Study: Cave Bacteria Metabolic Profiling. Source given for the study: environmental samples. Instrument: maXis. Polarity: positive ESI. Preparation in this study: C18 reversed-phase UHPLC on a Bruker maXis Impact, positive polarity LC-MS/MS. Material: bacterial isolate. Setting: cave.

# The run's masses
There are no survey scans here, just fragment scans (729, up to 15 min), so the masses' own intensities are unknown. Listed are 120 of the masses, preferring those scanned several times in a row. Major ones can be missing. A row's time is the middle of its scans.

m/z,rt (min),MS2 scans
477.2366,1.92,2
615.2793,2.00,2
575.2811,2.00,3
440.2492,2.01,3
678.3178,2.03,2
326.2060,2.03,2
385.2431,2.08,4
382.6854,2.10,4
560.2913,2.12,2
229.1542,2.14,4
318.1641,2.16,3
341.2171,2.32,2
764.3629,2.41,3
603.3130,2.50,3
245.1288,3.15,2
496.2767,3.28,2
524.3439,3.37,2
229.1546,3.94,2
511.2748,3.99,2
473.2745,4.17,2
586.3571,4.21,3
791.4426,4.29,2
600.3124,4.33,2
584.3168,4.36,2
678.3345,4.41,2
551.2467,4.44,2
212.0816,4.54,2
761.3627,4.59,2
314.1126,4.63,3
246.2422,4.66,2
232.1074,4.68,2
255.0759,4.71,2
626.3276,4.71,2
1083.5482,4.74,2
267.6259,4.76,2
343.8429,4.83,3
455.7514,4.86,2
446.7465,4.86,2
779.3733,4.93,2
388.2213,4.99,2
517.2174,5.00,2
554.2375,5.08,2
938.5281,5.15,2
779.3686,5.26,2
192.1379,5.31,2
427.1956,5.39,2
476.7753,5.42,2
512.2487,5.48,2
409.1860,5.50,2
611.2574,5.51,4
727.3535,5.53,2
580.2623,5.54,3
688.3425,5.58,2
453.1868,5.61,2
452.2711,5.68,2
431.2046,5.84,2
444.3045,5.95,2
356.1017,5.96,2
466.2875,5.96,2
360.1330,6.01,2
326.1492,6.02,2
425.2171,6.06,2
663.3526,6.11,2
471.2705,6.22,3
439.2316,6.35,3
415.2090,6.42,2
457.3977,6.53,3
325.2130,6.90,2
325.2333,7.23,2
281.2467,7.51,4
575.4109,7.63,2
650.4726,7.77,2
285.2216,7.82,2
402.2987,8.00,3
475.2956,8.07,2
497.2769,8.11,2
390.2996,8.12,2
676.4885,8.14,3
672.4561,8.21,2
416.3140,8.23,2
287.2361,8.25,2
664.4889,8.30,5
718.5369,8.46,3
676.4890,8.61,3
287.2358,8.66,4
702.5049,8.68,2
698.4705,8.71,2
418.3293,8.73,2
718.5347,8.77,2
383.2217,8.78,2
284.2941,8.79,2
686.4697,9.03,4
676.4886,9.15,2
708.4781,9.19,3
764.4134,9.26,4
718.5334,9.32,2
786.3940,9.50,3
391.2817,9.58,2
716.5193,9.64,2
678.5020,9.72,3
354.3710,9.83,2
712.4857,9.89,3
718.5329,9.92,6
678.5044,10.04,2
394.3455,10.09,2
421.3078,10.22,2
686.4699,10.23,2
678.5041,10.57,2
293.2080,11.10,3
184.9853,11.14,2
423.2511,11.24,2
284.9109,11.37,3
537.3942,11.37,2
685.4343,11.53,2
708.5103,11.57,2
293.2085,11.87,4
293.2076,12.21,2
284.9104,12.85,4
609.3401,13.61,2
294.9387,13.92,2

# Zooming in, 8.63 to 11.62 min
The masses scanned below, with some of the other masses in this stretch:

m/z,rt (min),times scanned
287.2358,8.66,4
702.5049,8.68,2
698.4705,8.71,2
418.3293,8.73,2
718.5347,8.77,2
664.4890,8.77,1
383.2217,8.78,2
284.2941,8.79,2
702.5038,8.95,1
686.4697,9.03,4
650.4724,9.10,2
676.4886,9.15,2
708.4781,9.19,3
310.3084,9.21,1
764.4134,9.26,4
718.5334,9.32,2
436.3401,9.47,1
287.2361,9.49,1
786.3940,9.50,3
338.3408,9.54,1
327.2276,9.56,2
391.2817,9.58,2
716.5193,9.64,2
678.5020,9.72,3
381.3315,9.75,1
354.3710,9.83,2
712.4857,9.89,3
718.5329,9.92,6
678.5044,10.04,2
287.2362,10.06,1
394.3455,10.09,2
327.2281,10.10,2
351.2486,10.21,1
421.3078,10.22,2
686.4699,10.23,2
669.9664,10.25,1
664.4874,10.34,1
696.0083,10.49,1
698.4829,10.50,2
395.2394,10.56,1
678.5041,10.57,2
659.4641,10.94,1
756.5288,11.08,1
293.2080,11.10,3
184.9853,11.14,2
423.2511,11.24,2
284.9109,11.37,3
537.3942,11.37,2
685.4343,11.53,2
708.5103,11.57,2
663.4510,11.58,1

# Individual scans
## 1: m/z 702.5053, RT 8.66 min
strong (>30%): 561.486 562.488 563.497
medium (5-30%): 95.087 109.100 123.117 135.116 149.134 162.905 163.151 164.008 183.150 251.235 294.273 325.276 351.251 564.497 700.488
Ion C38H73NO8P+, likely [M+H]+ of C38H72NO8P; structure open. Confidence 0.90. Class: Glycerophospholipids.
Assigned peaks:
  561.486 C36H65O4+
  351.251 C21H35O4+
  251.235 C17H31O+
  149.134 C11H17+
  135.116 C10H15+
  123.117 C9H15+
  109.100 C8H13+
  95.087 C7H11+

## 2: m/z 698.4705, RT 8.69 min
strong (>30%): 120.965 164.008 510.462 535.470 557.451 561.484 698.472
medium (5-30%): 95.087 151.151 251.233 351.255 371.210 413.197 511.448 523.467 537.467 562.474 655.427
Likely the lipid PE 31:1 (C36H70NO8P, [M+Na]+). This scan alone may not settle the call. Confidence 0.70.
Assigned peaks:
  698.472 C36H70NNaO8P+ (precursor)
  655.427 C34H65NaO8P+
  561.484 C34H66NaO4+
  557.451 C34H62NaO4+
  251.233 C15H32NaO+
  164.008 C2H8NNaO4P+
  95.087 C7H11+

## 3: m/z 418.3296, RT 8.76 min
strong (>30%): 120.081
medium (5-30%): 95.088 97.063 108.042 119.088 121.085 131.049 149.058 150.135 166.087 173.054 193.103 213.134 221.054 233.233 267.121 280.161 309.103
Ion C26H44NO3+, likely [M+H]+ of C26H43NO3; structure open. Confidence 0.84. Class: Carboxylic acids and derivatives.
Assigned peaks:
  193.103 C15H13+
  166.087 C9H12NO2+
  131.049 C9H7O+
  120.081 C8H10N+
  97.063 C6H9O+
Ranked candidates for C26H43NO3 [M+H]+:
  Phe-C17:0, CCCCCCCCCCCCCCCCC(=O)NC(Cc1ccccc1)C(=O)O (in silico): 6%
  not listed: 94%

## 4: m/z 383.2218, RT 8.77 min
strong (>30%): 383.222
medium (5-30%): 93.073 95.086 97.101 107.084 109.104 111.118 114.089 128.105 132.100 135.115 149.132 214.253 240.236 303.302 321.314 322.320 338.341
Low-mass fragments fit 111.118 C8H15+, 97.101 C7H13+, 95.086 C7H11+.

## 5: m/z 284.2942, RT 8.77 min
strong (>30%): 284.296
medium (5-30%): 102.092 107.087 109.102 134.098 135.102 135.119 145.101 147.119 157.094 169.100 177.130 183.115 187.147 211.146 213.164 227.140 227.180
Ion formula probably C18H38NO+.

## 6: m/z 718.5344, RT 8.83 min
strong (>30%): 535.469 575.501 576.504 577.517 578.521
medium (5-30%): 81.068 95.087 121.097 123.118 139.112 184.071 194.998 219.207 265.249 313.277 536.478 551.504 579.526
Ion formula probably C39H77NO8P+. Confidence 0.82. Class: Glycerophospholipids.
Assigned peaks:
  577.517 C37H69O4+
  551.504 C35H67O4+
  139.112 C9H15O+
  123.118 C9H15+
  95.087 C7H11+
  81.068 C6H9+

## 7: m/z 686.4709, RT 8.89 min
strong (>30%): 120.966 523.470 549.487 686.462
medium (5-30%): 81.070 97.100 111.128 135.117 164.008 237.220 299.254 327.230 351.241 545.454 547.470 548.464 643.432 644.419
Tentatively the lipid PE 30:0 (C35H70NO8P, [M+Na]+). This ion alone may not settle the call. Confidence 0.65.
Assigned peaks:
  643.432 C33H65NaO8P+
  549.487 C33H66NaO4+
  547.470 C33H64NaO4+
  545.454 C33H62NaO4+
  164.008 C2H8NNaO4P+
  135.117 C10H15+
  97.100 C7H13+
  81.070 C6H9+

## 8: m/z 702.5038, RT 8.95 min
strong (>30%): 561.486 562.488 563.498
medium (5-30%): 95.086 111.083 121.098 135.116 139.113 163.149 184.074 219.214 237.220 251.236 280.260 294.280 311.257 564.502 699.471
Ion formula C38H73NO8P+; adduct and structure open. Confidence 0.99. Class: Glycerophospholipids.
Assigned peaks:
  561.486 C36H65O4+
  311.257 C19H35O3+
  294.280 C19H36NO+
  251.236 C17H31O+
  237.220 C16H29O+
  184.074 C5H15NO4P+
  163.149 C12H19+
  139.113 C9H15O+
  135.116 C10H15+
  95.086 C7H11+

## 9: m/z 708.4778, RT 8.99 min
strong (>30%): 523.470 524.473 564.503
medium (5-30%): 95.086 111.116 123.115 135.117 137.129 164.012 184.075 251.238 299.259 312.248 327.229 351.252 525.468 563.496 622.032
[M+H]+ of PS 30:0, C36H70NO10P (rule-based lipid annotation).
Assigned peaks:
  564.503 C35H66NO4+
  351.252 C21H35O4+
  299.259 C18H35O3+
  251.238 C17H31O+
  135.117 C10H15+
  111.116 C8H15+
  95.086 C7H11+

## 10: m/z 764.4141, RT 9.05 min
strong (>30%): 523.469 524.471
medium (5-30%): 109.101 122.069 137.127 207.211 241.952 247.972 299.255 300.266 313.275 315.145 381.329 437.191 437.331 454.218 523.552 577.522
Unassigned.

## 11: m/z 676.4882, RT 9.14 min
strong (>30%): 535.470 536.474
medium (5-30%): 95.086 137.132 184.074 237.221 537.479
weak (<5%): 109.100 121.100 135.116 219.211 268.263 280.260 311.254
Ion formula C36H71NO8P+; adduct and structure open. Confidence 1.00. Class: Glycerophospholipids.
Assigned peaks:
  535.470 C34H63O4+
  268.263 C17H34NO+
  237.221 C16H29O+
  137.132 C10H17+
  109.100 C8H13+
  95.086 C7H11+

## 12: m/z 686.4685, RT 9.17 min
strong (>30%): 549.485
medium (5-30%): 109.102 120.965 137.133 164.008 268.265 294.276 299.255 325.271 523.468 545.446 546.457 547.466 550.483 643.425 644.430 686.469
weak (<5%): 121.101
Ion C35H70NNaO8P+, likely [M+Na]+ of C35H70NO8P; structure open. Confidence 0.89. Class: Glycerophospholipids.
Assigned peaks:
  686.469 C35H70NNaO8P+ (precursor)
  644.430 C32H64NNaO8P+
  643.425 C33H65NaO8P+
  549.485 C33H66NaO4+
  546.457 C34H60NO4+
  299.255 C18H35O3+
  268.265 C17H34NO+
  164.008 C2H8NNaO4P+
  137.133 C10H17+
  121.101 C9H13+
  109.102 C8H13+

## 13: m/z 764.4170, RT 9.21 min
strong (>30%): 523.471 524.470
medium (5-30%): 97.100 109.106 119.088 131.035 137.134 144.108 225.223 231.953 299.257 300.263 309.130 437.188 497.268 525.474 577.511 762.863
Low-mass fragments fit 137.134 C10H17+, 97.100 C7H13+.

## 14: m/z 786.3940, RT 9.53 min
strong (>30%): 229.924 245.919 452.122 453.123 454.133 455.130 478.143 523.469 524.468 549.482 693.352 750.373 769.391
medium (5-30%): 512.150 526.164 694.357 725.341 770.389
Losses from the precursor: 2 H2O to 750.373.

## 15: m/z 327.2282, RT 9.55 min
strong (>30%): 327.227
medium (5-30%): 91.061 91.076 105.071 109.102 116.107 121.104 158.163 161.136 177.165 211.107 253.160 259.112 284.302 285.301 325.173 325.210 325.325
Ion formula C20H32NaO2+; adduct and structure open. This ion alone may not settle the call.

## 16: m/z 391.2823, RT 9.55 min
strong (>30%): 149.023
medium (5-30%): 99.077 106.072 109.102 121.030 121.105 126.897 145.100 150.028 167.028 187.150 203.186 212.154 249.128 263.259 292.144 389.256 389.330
Ion formula probably C24H39O4+. Confidence 0.87. Class: Benzene and substituted derivatives.
Assigned peaks:
  187.150 C14H19+
  149.023 C8H5O3+
  145.100 C11H13+
  121.030 C7H5O2+
  109.102 C8H13+

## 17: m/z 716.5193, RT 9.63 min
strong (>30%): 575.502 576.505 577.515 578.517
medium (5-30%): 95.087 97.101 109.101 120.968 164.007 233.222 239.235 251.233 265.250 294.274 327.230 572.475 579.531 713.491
Ion formula probably C39H75NO8P+. Confidence 0.82. Class: Glycerophospholipids.
Assigned peaks:
  575.502 C37H67O4+
  572.475 C33H67NO4P+
  265.250 C18H33O+
  239.235 C16H31O+
  120.968 C2H2O4P+
  109.101 C8H13+
  97.101 C7H13+
  95.087 C7H11+

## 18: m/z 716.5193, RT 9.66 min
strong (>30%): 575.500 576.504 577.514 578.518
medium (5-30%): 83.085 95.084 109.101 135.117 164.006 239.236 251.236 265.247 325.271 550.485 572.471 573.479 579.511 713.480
Ion formula C39H75NO8P+; adduct and structure open. Confidence 0.96. Class: Glycerophospholipids.
Assigned peaks:
  579.511 C33H72O5P+
  575.500 C37H67O4+
  572.471 C36H62NO4+
  550.485 C34H64NO4+
  325.271 C20H37O3+
  251.236 C17H31O+
  239.236 C16H31O+
  135.117 C10H15+
  109.101 C8H13+
  95.084 C7H11+
  83.085 C6H11+

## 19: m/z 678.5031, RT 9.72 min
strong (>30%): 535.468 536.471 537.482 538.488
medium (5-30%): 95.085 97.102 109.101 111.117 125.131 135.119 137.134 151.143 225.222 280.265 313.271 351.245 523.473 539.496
Ion formula probably C36H73NO8P+. Confidence 0.77. Class: Glycerophospholipids.
Assigned peaks:
  523.473 C33H63O4+
  313.271 C19H37O3+
  280.265 C18H34NO+
  225.222 C15H29O+
  137.134 C10H17+
  125.131 C9H17+
  111.117 C8H15+
  109.101 C8H13+
  97.102 C7H13+
  95.085 C7H11+

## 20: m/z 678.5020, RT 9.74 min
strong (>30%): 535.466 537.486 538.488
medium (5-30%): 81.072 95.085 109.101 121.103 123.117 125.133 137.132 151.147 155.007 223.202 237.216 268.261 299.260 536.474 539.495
Ion formula probably C36H73NO8P+. Confidence 0.82. Class: Glycerophospholipids.
Assigned peaks:
  537.486 C34H65O4+
  299.260 C18H35O3+
  268.261 C17H34NO+
  151.147 C11H19+
  137.132 C10H17+
  125.133 C9H17+
  123.117 C9H15+
  121.103 C9H13+
  109.101 C8H13+
  95.085 C7H11+
  81.072 C6H9+

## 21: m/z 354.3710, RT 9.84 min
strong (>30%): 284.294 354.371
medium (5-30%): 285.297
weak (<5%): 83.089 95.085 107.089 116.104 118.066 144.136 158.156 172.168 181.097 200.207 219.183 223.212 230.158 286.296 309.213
Ion C23H48NO+, likely [M+H]+ of C23H47NO; structure open. Confidence 0.82. Class: Fatty Acyls.
Assigned peaks:
  354.371 C23H48NO+ (precursor)
  284.294 C18H38NO+
  172.168 C10H22NO+
  95.085 C7H11+
Ranked candidates for C23H47NO [M+H]+:
  amylamine-C18:0, CCCCCCCCCCCCCCCCCC(=O)NCCCCC: 14%
  N-(3-methylbutyl)octadecanamide, CCCCCCCCCCCCCCCCCC(=O)NCCC(C)C: 9%
  not listed: 77%

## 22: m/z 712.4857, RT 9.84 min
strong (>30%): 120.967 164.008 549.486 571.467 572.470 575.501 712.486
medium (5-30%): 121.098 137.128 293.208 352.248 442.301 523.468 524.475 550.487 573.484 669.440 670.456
Ion C37H72NNaO8P+, likely [M+Na]+ of C37H72NO8P; structure open. Confidence 0.86. Class: Glycerophospholipids.
Assigned peaks:
  712.486 C37H72NNaO8P+ (precursor)
  669.440 C35H67NaO8P+
  575.501 C35H68NaO4+
  571.467 C35H64NaO4+
  524.475 C34H63NNaO+
  442.301 C22H46NNaO4P+
  293.208 C16H30NaO3+
  164.008 C2H8NNaO4P+
  120.967 C2H2O4P+

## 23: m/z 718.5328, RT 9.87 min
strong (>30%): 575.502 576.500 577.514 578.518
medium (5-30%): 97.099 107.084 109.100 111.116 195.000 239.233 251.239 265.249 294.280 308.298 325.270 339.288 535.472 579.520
Ion C39H77NO8P+, likely [M+H]+ of C39H76NO8P; structure open. Confidence 0.90. Class: Glycerophospholipids.
Assigned peaks:
  576.500 C36H66NO4+
  535.472 C34H63O4+
  339.288 C21H39O3+
  308.298 C20H38NO+
  294.280 C19H36NO+
  251.239 C17H31O+
  111.116 C8H15+
  109.100 C8H13+
  107.084 C8H11+

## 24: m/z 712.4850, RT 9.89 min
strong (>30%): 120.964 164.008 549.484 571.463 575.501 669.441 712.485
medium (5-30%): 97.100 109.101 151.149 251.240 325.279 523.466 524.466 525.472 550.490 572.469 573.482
Ion C37H72NNaO8P+, likely [M+Na]+ of C37H72NO8P; structure open. Confidence 0.88. Class: Glycerophospholipids.
Assigned peaks:
  712.485 C37H72NNaO8P+ (precursor)
  669.441 C35H67NaO8P+
  575.501 C35H68NaO4+
  251.240 C17H31O+
  164.008 C2H8NNaO4P+
  151.149 C11H19+
  109.101 C8H13+
  97.100 C7H13+

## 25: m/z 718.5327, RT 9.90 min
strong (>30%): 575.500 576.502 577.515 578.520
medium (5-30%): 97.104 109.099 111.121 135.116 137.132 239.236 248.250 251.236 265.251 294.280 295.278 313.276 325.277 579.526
Likely the lipid PE 34:1 (C39H76NO8P, [M+H]+). Confidence 0.75.
Assigned peaks:
  313.276 C19H37O3+
  294.280 C19H36NO+
  265.251 C18H33O+
  251.236 C17H31O+
  239.236 C16H31O+
  137.132 C10H17+
  135.116 C10H15+
  109.099 C8H13+

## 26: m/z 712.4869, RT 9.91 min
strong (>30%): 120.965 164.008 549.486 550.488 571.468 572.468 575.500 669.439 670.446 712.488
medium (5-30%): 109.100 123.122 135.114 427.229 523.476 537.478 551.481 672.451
Ion C37H72NNaO8P+, likely [M+Na]+ of C37H72NO8P; structure open. Confidence 0.87. Class: Glycerophospholipids.
Assigned peaks:
  712.488 C37H72NNaO8P+ (precursor)
  672.451 C34H68NNaO8P+
  670.446 C34H66NNaO8P+
  669.439 C35H67NaO8P+
  575.500 C35H68NaO4+
  571.468 C35H64NaO4+
  164.008 C2H8NNaO4P+

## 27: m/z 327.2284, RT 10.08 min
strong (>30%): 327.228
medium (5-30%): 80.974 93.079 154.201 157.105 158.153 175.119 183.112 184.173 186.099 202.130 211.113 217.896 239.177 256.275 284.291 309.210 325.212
Ion formula probably C20H32NaO2+. This ion alone may not settle the call.

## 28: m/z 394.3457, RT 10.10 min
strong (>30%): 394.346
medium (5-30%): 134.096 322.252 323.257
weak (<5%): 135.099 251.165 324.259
[M+H]+ of C28H43N, probably DODPA, CC(C)(C)CC(C)(C)c1ccc(Nc2ccc(C(C)(C)CC(C)(C)C)cc2)cc1. Confidence 0.70. Class: Benzene and substituted derivatives.
Assigned peaks:
  394.346 C28H44N+ (precursor)
  322.252 C23H32N+
  134.096 C9H12N+
Ranked candidates for C28H43N [M+H]+:
  DODPA, CC(C)(C)CC(C)(C)c1ccc(Nc2ccc(C(C)(C)CC(C)(C)C)cc2)cc1: 70%
  CCCCCC(C)(C)c1ccc(Nc2ccc(C(C)(C)CCCCC)cc2)cc1: 12%
  CCC(C)(C)C(C)(C)c1ccc(Nc2ccc(C(C)(C)C(C)(C)CC)cc2)cc1: 4%
  not listed: 14%

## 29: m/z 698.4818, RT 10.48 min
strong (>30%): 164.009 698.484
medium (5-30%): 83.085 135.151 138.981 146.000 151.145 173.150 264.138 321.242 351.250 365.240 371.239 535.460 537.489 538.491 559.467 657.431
Low-mass fragments fit 83.085 C6H11+.

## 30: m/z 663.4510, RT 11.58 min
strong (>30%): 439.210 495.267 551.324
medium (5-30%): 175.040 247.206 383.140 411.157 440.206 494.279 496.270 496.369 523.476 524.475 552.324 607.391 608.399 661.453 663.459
Ion formula C42H64O4P+; adduct and structure open. Confidence 0.97. Class: Organic phosphoric acids and derivatives.
Assigned peaks:
  607.391 C38H56O4P+
  551.324 C34H48O4P+
  495.267 C30H40O4P+
  383.140 C22H24O4P+
  247.206 C17H27O+
Ranked candidates for C42H63O4P [M+H]+:
  Tris(2,4-di-tert-butylphenyl)phosphate, CC(C)(C)c1ccc(OP(=O)(Oc2ccc(C(C)(C)C)cc2C(C)(C)C)Oc2ccc(C(C)(C)C)cc2C(C)(C)C)c(C(C)(C)C)c1: 20%
  tris(2,6-ditert-butylphenyl) phosphate, CC(C)(C)c1cccc(C(C)(C)C)c1OP(=O)(Oc1c(C(C)(C)C)cccc1C(C)(C)C)Oc1c(C(C)(C)C)cccc1C(C)(C)C: 5%
  not listed: 75%

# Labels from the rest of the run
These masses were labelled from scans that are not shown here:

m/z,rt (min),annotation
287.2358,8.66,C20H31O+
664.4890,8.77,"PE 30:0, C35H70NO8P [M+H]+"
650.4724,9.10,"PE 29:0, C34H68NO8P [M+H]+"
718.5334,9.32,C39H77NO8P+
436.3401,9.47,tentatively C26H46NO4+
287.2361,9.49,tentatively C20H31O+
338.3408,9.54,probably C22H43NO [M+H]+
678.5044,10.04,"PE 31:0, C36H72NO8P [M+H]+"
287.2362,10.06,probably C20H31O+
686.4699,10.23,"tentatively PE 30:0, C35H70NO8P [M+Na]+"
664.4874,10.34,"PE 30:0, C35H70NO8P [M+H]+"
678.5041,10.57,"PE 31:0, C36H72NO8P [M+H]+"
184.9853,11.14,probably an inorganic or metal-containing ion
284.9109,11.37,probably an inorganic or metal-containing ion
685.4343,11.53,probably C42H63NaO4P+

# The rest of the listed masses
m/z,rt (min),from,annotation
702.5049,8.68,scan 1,probably C38H72NO8P [M+H]+
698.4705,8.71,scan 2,"likely PE 31:1, C36H70NO8P [M+Na]+"
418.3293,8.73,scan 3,probably C26H43NO3 [M+H]+
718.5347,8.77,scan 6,tentatively C39H77NO8P+
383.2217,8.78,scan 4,no label
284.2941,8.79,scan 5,tentatively C18H38NO+
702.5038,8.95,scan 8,C38H73NO8P+
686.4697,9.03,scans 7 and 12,"tentatively PE 30:0, C35H70NO8P [M+Na]+"
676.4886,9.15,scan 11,C36H71NO8P+
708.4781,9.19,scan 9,"PS 30:0, C36H70NO10P [M+H]+"
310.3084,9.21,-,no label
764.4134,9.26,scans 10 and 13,no label
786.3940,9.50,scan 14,no label
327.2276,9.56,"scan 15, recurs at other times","probably C20H32NaO2+ (perhaps background, or a peak's tail)"
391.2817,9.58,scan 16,tentatively C24H39O4+
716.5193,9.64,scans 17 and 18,tentatively C39H75NO8P+
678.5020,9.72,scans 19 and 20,tentatively C36H73NO8P+
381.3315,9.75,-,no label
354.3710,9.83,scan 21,probably C23H47NO [M+H]+
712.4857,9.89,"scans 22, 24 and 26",probably C37H72NO8P [M+Na]+
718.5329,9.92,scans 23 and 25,"likely PE 34:1, C39H76NO8P [M+H]+"
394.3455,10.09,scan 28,"likely DODPA, C28H43N [M+H]+, usually a lab contaminant"
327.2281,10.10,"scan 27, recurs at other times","tentatively C20H32NaO2+ (perhaps background, or a peak's tail)"
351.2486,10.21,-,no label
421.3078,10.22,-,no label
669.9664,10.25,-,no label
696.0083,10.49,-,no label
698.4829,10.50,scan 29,no label
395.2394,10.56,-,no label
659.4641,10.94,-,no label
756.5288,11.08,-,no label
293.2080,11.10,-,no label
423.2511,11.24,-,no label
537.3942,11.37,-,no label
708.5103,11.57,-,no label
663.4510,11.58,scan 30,C42H64O4P+